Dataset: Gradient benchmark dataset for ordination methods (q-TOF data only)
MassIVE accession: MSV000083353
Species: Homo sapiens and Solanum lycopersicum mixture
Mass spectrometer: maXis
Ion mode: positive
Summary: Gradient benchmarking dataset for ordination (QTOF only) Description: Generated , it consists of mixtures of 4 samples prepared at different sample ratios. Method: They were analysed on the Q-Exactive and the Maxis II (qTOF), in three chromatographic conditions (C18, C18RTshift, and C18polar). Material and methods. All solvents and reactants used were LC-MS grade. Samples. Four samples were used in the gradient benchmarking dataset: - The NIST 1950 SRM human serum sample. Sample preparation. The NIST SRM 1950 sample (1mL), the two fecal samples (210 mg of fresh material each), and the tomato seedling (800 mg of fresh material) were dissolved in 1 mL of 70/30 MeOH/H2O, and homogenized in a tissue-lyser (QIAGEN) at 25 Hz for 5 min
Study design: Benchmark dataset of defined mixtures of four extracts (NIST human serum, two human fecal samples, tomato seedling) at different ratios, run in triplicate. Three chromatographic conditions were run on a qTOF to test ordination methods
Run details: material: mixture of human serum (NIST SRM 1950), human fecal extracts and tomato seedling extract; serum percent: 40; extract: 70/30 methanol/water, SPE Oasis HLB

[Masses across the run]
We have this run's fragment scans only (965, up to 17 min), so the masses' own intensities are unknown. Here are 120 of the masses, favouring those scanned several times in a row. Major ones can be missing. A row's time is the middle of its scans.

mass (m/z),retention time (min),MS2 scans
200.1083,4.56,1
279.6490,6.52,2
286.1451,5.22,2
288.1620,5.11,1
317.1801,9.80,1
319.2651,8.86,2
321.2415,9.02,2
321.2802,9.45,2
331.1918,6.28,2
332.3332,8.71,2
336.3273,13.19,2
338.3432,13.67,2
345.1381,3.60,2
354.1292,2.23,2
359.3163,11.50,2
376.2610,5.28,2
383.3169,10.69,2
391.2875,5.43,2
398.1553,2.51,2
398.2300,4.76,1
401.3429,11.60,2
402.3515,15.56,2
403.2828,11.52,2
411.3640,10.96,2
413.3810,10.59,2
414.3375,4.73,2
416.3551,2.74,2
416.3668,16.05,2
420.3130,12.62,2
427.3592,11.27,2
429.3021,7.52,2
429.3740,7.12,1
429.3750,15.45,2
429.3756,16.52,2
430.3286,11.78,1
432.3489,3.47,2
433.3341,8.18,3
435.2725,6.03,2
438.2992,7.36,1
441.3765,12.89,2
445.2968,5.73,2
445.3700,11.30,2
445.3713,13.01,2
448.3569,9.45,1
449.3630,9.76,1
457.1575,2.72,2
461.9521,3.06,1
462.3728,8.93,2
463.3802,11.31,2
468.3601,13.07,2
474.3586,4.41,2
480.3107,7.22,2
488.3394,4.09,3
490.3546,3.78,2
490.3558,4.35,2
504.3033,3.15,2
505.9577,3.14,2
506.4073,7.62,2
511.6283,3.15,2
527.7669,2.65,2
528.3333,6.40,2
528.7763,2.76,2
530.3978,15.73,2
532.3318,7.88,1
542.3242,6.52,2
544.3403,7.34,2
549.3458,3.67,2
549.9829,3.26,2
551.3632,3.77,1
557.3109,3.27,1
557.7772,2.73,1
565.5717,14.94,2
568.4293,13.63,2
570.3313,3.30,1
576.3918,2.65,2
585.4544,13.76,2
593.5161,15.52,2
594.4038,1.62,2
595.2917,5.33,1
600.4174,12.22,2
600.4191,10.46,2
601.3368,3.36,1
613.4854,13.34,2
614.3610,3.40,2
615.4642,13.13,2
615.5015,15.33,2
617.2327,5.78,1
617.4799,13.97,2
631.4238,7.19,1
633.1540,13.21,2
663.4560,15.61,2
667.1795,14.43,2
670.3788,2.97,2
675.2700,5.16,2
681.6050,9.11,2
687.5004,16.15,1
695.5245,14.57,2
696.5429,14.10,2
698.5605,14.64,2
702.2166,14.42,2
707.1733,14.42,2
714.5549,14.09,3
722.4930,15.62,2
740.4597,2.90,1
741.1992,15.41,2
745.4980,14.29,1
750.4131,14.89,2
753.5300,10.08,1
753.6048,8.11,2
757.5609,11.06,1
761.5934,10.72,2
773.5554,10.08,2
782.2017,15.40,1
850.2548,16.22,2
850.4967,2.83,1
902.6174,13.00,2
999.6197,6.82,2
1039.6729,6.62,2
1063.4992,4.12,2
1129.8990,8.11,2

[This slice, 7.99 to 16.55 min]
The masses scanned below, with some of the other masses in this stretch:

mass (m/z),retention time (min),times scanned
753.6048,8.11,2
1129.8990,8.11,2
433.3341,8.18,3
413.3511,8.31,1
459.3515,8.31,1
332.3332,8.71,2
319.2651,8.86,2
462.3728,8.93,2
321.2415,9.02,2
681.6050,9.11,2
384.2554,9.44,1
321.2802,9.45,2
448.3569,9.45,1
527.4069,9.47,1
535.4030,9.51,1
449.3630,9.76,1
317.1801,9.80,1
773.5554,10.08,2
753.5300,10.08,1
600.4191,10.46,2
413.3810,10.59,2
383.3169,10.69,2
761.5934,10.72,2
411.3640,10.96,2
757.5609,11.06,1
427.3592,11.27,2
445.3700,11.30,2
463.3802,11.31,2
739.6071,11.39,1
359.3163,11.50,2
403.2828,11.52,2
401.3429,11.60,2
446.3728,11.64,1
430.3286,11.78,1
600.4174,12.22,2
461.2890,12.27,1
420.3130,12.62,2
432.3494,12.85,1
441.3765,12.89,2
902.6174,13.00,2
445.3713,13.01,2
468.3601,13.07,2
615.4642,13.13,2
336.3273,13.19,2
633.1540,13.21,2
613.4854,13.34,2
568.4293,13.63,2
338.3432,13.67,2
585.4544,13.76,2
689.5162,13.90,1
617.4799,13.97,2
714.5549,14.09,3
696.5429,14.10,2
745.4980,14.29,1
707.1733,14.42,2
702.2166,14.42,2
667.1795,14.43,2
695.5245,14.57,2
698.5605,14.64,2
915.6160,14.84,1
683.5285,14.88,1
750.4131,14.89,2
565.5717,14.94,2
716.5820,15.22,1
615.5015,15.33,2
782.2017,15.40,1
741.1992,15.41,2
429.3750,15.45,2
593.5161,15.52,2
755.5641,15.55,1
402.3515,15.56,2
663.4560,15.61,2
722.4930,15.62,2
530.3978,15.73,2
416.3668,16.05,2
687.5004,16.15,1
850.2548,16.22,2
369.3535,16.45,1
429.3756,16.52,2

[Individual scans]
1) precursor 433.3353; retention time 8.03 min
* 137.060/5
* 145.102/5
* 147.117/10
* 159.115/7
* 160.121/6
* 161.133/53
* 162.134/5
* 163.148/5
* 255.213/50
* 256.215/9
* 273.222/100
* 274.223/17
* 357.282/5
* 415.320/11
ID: Best ion formula, uncertain: C27H45O4+. This scan alone may not settle the call.
Annotated peaks: 415.320 = C27H43O3+; 273.222 = C19H29O+; 163.148 = C12H19+; 161.133 = C12H17+; 147.117 = C11H15+; 145.102 = C11H13+; 137.060 = C8H9O2+
Structure candidates for C27H44O4 [M+H]+, most likely first: Gitogenin, CC1CCC2(OC1)OC1CC3C4CCC5CC(O)C(O)CC5(C)C4CCC3(C)C1C2C 0.07; 5beta-spirostan-1beta,3alpha-diol, CC1CCC2(OC1)OC1CC3C4CCC5CC(O)CC(O)C5(C)C4CCC3(C)C1C2C 0.05; Rockogenin, CC1CCC2(OC1)OC1CC3C4CCC5CC(O)CCC5(C)C4CC(O)C3(C)C1C2C 0.03; Digalogenin, CC1CCC2(OC1)OC1C(O)C3C4CCC5CC(O)CCC5(C)C4CCC3(C)C1C2C 0.03; Chlorogenin, CC1CCC2(OC1)OC1CC3C4CC(O)C5CC(O)CCC5(C)C4CCC3(C)C1C2C 0.03; not listed 0.79

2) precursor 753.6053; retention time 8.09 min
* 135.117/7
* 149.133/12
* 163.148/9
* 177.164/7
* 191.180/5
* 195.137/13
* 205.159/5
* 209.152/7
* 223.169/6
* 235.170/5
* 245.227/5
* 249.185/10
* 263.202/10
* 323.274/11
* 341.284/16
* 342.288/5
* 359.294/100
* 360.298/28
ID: Ion formula C48H81O6+; adduct and structure open. Likely class: Steroids and steroid derivatives.
Annotated peaks: 359.294 = C24H39O2+; 341.284 = C24H37O+; 323.274 = C24H35+; 263.202 = C17H27O2+; 249.185 = C16H25O2+; 245.227 = C18H29+; 235.170 = C15H23O2+; 223.169 = C14H23O2+; 205.159 = C14H21O+; 195.137 = C12H19O2+; 191.180 = C14H23+; 177.164 = C13H21+; 163.148 = C12H19+; 149.133 = C11H17+; 135.117 = C10H15+

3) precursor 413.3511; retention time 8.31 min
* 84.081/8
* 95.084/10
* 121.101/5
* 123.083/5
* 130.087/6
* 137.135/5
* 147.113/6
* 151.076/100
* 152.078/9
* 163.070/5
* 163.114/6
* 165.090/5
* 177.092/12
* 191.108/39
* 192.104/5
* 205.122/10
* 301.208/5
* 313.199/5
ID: Small ions: 147.113 C6H15N2O2+, 130.087 C6H12NO2+, 84.081 C5H10N+. Tentative formulas, best first: C22H45N4O3+, score 0.25. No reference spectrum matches.

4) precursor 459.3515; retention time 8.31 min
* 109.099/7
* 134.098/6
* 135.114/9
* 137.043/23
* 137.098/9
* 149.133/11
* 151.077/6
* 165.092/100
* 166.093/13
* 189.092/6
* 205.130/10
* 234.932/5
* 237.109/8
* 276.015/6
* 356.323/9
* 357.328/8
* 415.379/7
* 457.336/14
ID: C29H47O4+; most likely C29H46O4 as [M+H]+. No structure assigned. This scan alone may not settle the call.
Annotated peaks: 165.092 = C10H13O2+; 149.133 = C11H17+

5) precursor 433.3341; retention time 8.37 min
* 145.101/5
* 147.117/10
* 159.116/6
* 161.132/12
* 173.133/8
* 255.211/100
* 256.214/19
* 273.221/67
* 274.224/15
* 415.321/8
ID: Ion formula C27H45O4+; adduct and structure open.
Annotated peaks: 415.321 = C27H43O3+; 273.221 = C19H29O+; 255.211 = C19H27+; 173.133 = C13H17+; 161.132 = C12H17+; 159.116 = C12H15+; 147.117 = C11H15+; 145.101 = C11H13+

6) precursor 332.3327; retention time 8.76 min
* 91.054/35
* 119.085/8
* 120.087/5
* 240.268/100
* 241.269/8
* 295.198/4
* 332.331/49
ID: Likely Benzyl-dimethyl-tetradecylammonium, CCCCCCCCCCCCCC[N+](C)(C)Cc1ccccc1 or a close isomer (C23H42N, [M]+). Likely class: Benzene and substituted derivatives. This scan alone may not settle the call.
Annotated peaks: 332.331 = C23H42N+ (precursor); 240.268 = C16H34N+; 91.054 = C7H7+

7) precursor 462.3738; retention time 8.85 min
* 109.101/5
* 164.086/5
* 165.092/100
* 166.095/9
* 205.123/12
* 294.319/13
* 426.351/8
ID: Small ions: 165.092 C10H13O2+. Tentative formulas, best first: C25H53NO4P+, score 0.26. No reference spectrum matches.

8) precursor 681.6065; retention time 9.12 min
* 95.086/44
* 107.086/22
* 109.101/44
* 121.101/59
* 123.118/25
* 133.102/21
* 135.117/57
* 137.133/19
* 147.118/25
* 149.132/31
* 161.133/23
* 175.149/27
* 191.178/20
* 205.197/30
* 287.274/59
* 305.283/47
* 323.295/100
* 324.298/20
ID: Ion formula C42H81O6+; adduct and structure open.
Annotated peaks: 323.295 = C21H39O2+; 305.283 = C21H37O+; 287.274 = C21H35+; 175.149 = C13H19+; 161.133 = C12H17+; 149.132 = C11H17+; 137.133 = C10H17+; 135.117 = C10H15+; 133.102 = C10H13+; 121.101 = C9H13+; 109.101 = C8H13+; 107.086 = C8H11+; 95.086 = C7H11+

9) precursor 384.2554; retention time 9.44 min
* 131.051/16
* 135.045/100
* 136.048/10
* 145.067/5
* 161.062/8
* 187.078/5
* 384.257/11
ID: Ion formula C24H34NO3+; adduct and structure open. This scan alone may not settle the call.

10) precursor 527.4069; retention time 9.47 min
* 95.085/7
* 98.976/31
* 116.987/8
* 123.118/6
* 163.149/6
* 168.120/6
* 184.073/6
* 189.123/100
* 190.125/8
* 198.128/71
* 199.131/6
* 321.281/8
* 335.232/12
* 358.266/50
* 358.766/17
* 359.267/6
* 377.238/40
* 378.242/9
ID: Small ions: 163.149 C12H19+, 95.085 C7H11+. Formula: undetermined. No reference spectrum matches.

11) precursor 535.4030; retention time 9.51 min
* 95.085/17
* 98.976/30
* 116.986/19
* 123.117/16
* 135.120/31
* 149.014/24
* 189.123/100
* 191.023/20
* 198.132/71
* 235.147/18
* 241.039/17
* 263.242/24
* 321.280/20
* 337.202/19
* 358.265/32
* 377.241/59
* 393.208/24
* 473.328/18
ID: Small ions: 123.117 C9H15+, 95.085 C7H11+. Formula: undetermined. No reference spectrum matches.

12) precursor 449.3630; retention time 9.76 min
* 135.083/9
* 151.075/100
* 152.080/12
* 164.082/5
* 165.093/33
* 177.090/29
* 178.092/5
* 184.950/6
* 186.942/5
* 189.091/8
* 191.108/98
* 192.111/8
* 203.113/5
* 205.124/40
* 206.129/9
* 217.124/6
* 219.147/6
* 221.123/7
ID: Best ion formula, uncertain: C28H49O4+. This scan alone may not settle the call.

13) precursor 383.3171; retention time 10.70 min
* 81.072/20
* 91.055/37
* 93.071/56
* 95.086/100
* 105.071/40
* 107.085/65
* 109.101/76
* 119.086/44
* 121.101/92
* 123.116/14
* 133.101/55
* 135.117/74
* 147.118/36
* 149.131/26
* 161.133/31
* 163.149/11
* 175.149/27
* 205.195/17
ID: C23H43O4+; most likely C23H42O4 as [M+H]+. No structure assigned.
Annotated peaks: 205.195 = C15H25+; 175.149 = C13H19+; 163.149 = C12H19+; 161.133 = C12H17+; 147.118 = C11H15+; 135.117 = C10H15+; 133.101 = C10H13+; 123.116 = C9H15+; 121.101 = C9H13+; 119.086 = C9H11+; 109.101 = C8H13+; 107.085 = C8H11+; 105.071 = C8H9+; 95.086 = C7H11+; 93.071 = C7H9+; 91.055 = C7H7+

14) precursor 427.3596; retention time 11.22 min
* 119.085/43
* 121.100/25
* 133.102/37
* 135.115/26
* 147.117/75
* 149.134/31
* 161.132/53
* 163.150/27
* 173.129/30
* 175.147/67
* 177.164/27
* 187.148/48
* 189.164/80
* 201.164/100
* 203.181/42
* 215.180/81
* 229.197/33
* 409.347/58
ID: Ion formula C29H47O2+; adduct and structure open.
Annotated peaks: 409.347 = C29H45O+; 229.197 = C17H25+; 215.180 = C16H23+; 201.164 = C15H21+; 189.164 = C14H21+; 187.148 = C14H19+; 177.164 = C13H21+; 175.147 = C13H19+; 161.132 = C12H17+; 147.117 = C11H15+; 119.085 = C9H11+

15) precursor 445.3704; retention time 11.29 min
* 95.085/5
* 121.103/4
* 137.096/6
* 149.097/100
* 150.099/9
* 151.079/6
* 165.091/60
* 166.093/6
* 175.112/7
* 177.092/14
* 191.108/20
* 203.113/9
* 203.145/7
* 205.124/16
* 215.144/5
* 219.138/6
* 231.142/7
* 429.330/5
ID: Ion formula C29H49O3+; adduct and structure open. Likely class: Prenol lipids.
Annotated peaks: 219.138 = C14H19O2+; 215.144 = C15H19O+; 191.108 = C12H15O2+; 177.092 = C11H13O2+; 175.112 = C12H15O+; 165.091 = C10H13O2+; 149.097 = C10H13O+; 137.096 = C9H13O+; 95.085 = C7H11+

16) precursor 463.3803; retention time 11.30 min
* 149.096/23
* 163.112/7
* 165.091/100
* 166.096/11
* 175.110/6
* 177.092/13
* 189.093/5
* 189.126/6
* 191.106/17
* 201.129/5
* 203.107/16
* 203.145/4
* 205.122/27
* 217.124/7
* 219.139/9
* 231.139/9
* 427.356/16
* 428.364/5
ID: C29H51O4+; most likely C29H50O4 as [M+H]+. No structure assigned. Likely class: Prenol lipids.
Annotated peaks: 427.356 = C29H47O2+; 231.139 = C15H19O2+; 219.139 = C14H19O2+; 205.122 = C13H17O2+; 203.107 = C13H15O2+; 191.106 = C12H15O2+; 177.092 = C11H13O2+; 165.091 = C10H13O2+; 163.112 = C11H15O+; 149.096 = C10H13O+
Structure candidates for C29H50O4 [M+H]+, most likely first: Cc1c(C)c2c(c(C)c1O)CCC(C)(CCCC(C)CCCC(C)(O)CCCC(C)(C)O)O2 0.22; Cc1c(C)c2c(c(C)c1O)CCC(C)(CCCC(C)CC(O)CC(C)CCCC(C)(C)O)O2 0.05; CC1=C(C)C(=O)C(CCC(C)(O)CCCC(C)CCCC(C)CCCC(C)CO)=C(C)C1=O 0.04; not listed 0.69

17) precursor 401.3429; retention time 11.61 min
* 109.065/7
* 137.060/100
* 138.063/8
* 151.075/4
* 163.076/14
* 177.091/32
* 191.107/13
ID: Ion formula C27H45O2+; adduct and structure open. Likely class: Prenol lipids.
Annotated peaks: 191.107 = C12H15O2+; 177.091 = C11H13O2+; 163.076 = C10H11O2+; 151.075 = C9H11O2+; 137.060 = C8H9O2+; 109.065 = C7H9O+

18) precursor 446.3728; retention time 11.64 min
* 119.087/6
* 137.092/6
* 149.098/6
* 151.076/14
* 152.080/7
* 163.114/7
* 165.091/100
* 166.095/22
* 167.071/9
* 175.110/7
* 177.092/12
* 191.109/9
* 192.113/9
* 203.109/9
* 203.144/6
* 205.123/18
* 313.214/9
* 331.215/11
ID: Best ion formula, uncertain: C29H49O3+. The selected precursor is its M+1 isotope peak.

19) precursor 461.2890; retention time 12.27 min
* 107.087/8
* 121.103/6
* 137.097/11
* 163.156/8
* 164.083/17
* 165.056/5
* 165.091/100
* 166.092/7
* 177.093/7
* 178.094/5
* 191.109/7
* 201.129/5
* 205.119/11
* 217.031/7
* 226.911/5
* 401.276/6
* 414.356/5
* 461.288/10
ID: Small ions: 163.156 C6H19N4O+, 137.097 C9H13O+. Formula: undetermined. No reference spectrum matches.

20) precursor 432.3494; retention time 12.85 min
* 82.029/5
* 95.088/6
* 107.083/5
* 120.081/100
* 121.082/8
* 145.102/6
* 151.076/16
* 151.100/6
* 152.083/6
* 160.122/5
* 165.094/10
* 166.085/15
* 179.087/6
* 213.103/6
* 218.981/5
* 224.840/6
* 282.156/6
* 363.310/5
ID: Ion formula C27H46NO3+; adduct and structure open. This scan alone may not settle the call.
Annotated peaks: 151.076 = C9H11O2+; 120.081 = C8H10N+; 82.029 = C4H4NO+

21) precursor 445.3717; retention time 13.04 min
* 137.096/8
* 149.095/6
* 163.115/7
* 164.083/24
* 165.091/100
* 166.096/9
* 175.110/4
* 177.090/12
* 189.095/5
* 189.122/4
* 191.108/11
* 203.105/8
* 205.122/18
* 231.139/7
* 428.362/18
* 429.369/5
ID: Ion formula C29H49O3+; adduct and structure open. Likely class: Prenol lipids.
Annotated peaks: 231.139 = C15H19O2+; 205.122 = C13H17O2+; 191.108 = C12H15O2+; 165.091 = C10H13O2+; 164.083 = C10H12O2+•; 137.096 = C9H13O+
Structure candidates for C29H48O3 [M+H]+, most likely first: Cc1c(C)c2c(c(C)c1O)CC(=O)C(C)(CCCC(C)CCCC(C)CCCC(C)C)O2 0.07; Cc1c(C)c2c(c(C)c1O)CCC(C)(CCCC(C)CCCC(C)CCCC(C)C=O)O2 (in silico) 0.05; not listed 0.88

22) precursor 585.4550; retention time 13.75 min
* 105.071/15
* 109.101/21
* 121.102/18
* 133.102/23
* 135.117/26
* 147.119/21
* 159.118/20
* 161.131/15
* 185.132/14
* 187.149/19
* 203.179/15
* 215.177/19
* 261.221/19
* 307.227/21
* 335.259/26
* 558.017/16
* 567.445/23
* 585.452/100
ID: Best ion formula, uncertain: C37H61O5+.
Annotated peaks: 585.452 = C37H61O5+ (precursor); 335.259 = C21H35O3+; 307.227 = C19H31O3+; 261.221 = C18H29O+; 203.179 = C15H23+; 187.149 = C14H19+; 185.132 = C14H17+; 135.117 = C10H15+; 133.102 = C10H13+; 121.102 = C9H13+; 109.101 = C8H13+; 105.071 = C8H9+

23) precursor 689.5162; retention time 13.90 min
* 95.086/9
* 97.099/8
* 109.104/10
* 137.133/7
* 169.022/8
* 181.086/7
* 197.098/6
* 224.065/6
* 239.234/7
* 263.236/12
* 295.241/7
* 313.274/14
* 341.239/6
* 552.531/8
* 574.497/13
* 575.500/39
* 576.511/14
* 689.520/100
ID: Small ions: 137.133 C10H17+, 95.086 C7H11+. Formula: undetermined. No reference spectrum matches.

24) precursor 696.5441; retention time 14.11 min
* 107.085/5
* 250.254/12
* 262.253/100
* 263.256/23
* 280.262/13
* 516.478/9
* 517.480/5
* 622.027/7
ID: C40H74NO8+; most likely C40H73NO8 as [M+H]+. No structure assigned. Likely class: Sphingolipids.
Annotated peaks: 517.480 = C38H61+; 516.478 = C34H62NO2+; 280.262 = C18H34NO+; 262.253 = C18H32N+; 250.254 = C17H32N+; 107.085 = C8H11+

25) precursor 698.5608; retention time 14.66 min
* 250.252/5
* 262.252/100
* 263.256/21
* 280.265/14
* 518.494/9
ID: C40H76NO8+; most likely C40H75NO8 as [M+H]+. No structure assigned.
Annotated peaks: 518.494 = C34H64NO2+; 280.265 = C18H34NO+; 262.252 = C18H32N+; 250.252 = C17H32N+

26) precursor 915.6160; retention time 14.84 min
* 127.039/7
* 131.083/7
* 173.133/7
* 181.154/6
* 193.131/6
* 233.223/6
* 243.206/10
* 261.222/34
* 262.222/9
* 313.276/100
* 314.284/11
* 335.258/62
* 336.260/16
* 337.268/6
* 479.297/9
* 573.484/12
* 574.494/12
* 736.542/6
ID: Small ions: 173.133 C13H17+, 127.039 C6H7O3+. Formula: undetermined. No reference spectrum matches.

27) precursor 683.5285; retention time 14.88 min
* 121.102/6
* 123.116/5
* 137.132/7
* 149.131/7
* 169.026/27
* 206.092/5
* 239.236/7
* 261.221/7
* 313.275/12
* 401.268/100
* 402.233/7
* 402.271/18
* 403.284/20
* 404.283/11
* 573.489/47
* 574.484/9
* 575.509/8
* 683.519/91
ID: Small ions: 137.132 C10H17+, 121.102 C9H13+. Formula: undetermined. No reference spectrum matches.

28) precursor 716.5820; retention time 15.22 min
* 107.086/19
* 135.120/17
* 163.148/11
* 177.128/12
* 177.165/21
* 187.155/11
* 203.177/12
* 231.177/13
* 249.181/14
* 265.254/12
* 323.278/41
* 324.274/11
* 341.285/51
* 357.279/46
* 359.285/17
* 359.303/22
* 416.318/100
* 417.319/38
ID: Best ion formula, uncertain: C44H78NO6+. This scan alone may not settle the call.
Annotated peaks: 416.318 = C26H42NO3+; 357.279 = C24H37O2+; 341.285 = C24H37O+; 177.165 = C13H21+; 177.128 = C12H17O+; 163.148 = C12H19+; 107.086 = C8H11+
Structure candidates for C44H77NO6 [M+H]+, most likely first: CCCCCCC(O)CCCCCCCCCCC(=O)OC1CCC2(C)C(CCC3C2CCC2(C)C(C(C)CCC(=O)NCC(=O)O)CCC32)C1 (in silico) 0.11; not listed 0.89

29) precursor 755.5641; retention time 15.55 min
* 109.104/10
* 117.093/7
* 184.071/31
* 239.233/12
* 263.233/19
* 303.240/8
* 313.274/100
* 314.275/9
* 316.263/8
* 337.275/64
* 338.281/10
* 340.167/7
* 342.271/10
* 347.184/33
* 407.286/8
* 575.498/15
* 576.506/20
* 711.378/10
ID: Precursor loses C6H12O6 to 575.498. Formula: undetermined. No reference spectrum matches.

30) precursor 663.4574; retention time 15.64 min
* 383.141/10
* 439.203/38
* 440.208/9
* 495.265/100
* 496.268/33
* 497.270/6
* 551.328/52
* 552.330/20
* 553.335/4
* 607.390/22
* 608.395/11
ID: [M+H]+, C42H63O4P, CC(C)(C)c1ccc(OP(=O)(Oc2ccc(C(C)(C)C)cc2C(C)(C)C)Oc2ccc(C(C)(C)C)cc2C(C)(C)C)c(C(C)(C)C)c1, Tris(2,4-di-tert-butylphenyl)phosphate [level 2].
Annotated peaks: 607.390 = C38H56O4P+; 551.328 = C34H48O4P+; 495.265 = C30H40O4P+; 439.203 = C26H32O4P+; 383.141 = C22H24O4P+

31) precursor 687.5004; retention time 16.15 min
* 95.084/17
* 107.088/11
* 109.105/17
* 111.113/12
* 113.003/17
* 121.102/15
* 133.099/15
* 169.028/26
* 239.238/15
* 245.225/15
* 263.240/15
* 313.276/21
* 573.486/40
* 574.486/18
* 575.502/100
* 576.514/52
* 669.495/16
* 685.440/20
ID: C38H72O8P+; most likely C38H71O8P as [M+H]+. No structure assigned.
Annotated peaks: 576.514 = C37H68O4+•; 575.502 = C37H67O4+; 573.486 = C37H65O4+; 313.276 = C19H37O3+; 239.238 = C16H31O+; 121.102 = C9H13+
Structure candidates for C38H71O8P [M+H]+, most likely first: CCCCCC=CCC=CCCCCCCCC(=O)OC(COC(=O)CCCCCCCCCCCCCCC)COP(=O)(O)OC 0.21; CCCCCCCC=CCCCCCCCC(=O)OCC(COP(=O)(O)OC)OC(=O)CCCCCCCC=CCCCCCCC 0.13; CCCCC=CCCCCCCCCCC(=O)OC(COC(=O)CCCCCCCCCC=CCCCCCC)COP(=O)(O)OC 0.07; CCCCCCC=CCC=CCCCCCCCCCC(=O)OC(COC(=O)CCCCCCCCCCCC)COP(=O)(O)OC 0.07; CCCC=CCCCCCCCC(=O)OCC(COP(=O)(O)OC)OC(=O)CCCCCCCCCC=CCCCCCCCCC 0.05; not listed 0.47

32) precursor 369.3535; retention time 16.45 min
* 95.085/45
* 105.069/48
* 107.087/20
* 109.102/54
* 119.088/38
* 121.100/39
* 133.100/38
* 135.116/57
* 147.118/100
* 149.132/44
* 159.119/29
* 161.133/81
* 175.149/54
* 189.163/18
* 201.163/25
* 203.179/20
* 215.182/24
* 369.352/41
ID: Ion formula C27H45+; adduct and structure open. This scan alone may not settle the call.

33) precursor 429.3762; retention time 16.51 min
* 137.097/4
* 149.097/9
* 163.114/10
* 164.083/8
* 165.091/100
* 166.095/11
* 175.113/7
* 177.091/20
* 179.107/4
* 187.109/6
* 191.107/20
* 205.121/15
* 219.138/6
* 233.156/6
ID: Ion formula C29H49O2+; adduct and structure open.
Annotated peaks: 219.138 = C14H19O2+; 191.107 = C12H15O2+; 179.107 = C11H15O2+; 177.091 = C11H13O2+; 175.113 = C12H15O+; 165.091 = C10H13O2+; 149.097 = C10H13O+; 137.097 = C9H13O+
Structure candidates for C29H48O2 [M+H]+, most likely first: Cc1c(C)c2c(c(C)c1O)CCC(C)(C=CCC(C)CCCC(C)CCCC(C)C)O2 0.26; not listed 0.74

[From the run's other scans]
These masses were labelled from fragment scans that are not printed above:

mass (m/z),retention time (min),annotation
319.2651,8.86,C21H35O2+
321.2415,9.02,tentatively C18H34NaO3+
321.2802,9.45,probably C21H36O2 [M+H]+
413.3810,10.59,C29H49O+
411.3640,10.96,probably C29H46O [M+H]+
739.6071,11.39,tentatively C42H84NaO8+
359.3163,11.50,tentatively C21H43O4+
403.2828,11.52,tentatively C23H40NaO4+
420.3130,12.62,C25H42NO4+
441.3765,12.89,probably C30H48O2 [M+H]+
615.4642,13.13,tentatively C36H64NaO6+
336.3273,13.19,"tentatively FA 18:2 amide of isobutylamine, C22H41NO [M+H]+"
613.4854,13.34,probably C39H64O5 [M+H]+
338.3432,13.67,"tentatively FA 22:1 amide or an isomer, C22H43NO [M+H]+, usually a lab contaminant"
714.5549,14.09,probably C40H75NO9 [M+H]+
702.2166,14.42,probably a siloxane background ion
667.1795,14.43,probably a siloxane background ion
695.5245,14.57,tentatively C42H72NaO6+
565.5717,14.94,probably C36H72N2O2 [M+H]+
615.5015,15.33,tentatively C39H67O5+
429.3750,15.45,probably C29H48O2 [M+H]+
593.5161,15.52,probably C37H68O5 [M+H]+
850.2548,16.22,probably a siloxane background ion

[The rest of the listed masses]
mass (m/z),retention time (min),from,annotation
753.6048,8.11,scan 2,C48H81O6+
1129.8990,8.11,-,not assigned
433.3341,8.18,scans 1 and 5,tentatively C27H45O4+
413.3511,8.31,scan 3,not assigned
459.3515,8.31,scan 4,probably C29H46O4 [M+H]+
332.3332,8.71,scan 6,"likely Benzyl-dimethyl-tetradecylammonium or an isomer, C23H42N [M]+, usually a lab contaminant"
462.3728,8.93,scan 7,not assigned
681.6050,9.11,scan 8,C42H81O6+
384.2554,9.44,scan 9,probably C24H34NO3+
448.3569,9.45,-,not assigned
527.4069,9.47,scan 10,not assigned
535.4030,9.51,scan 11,not assigned
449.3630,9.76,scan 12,tentatively C28H49O4+
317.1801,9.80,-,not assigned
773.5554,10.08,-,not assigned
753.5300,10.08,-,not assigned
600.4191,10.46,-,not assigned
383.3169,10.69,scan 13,probably C23H42O4 [M+H]+
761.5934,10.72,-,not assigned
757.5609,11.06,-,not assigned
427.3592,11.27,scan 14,C29H47O2+
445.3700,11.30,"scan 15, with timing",probably [M+H-H2O]+ of the molecule that gives 463.3802 (C29H50O4)
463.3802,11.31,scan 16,probably C29H50O4 [M+H]+
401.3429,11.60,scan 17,C27H45O2+
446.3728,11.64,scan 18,perhaps an isotope peak of C29H49O3+
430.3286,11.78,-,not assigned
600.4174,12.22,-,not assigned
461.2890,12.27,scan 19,not assigned
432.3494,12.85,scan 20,probably C27H46NO3+
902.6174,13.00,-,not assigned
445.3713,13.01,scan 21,C29H49O3+
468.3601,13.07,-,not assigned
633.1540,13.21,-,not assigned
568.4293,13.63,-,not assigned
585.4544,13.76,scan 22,tentatively C37H61O5+
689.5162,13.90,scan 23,not assigned
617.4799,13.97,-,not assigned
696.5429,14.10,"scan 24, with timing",probably [M+H-H2O]+ of the molecule that gives 714.5549 (C40H75NO9)
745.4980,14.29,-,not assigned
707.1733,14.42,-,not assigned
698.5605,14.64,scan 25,probably C40H75NO8 [M+H]+
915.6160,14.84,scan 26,not assigned
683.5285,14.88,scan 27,not assigned
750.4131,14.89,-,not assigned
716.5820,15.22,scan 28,tentatively C44H78NO6+
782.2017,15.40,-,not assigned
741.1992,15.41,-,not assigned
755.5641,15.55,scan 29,not assigned
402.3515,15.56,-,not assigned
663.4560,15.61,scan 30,"putatively Tris(2,4-di-tert-butylphenyl)phosphate, C42H63O4P [M+H]+, usually a lab contaminant"
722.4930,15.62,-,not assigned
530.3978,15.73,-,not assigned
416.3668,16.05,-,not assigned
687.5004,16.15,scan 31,probably C38H71O8P [M+H]+
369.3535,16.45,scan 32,probably C27H45+
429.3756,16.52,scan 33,C29H49O2+

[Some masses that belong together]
- At 11.31 min, 2 masses probably come from one molecule, C29H50O4: 463.3802 [M+H]+ and 445.3700 [M+H-H2O]+.
- At 14.09 min, 2 masses probably come from one molecule, C40H75NO9: 714.5549 [M+H]+ and 696.5429 [M+H-H2O]+.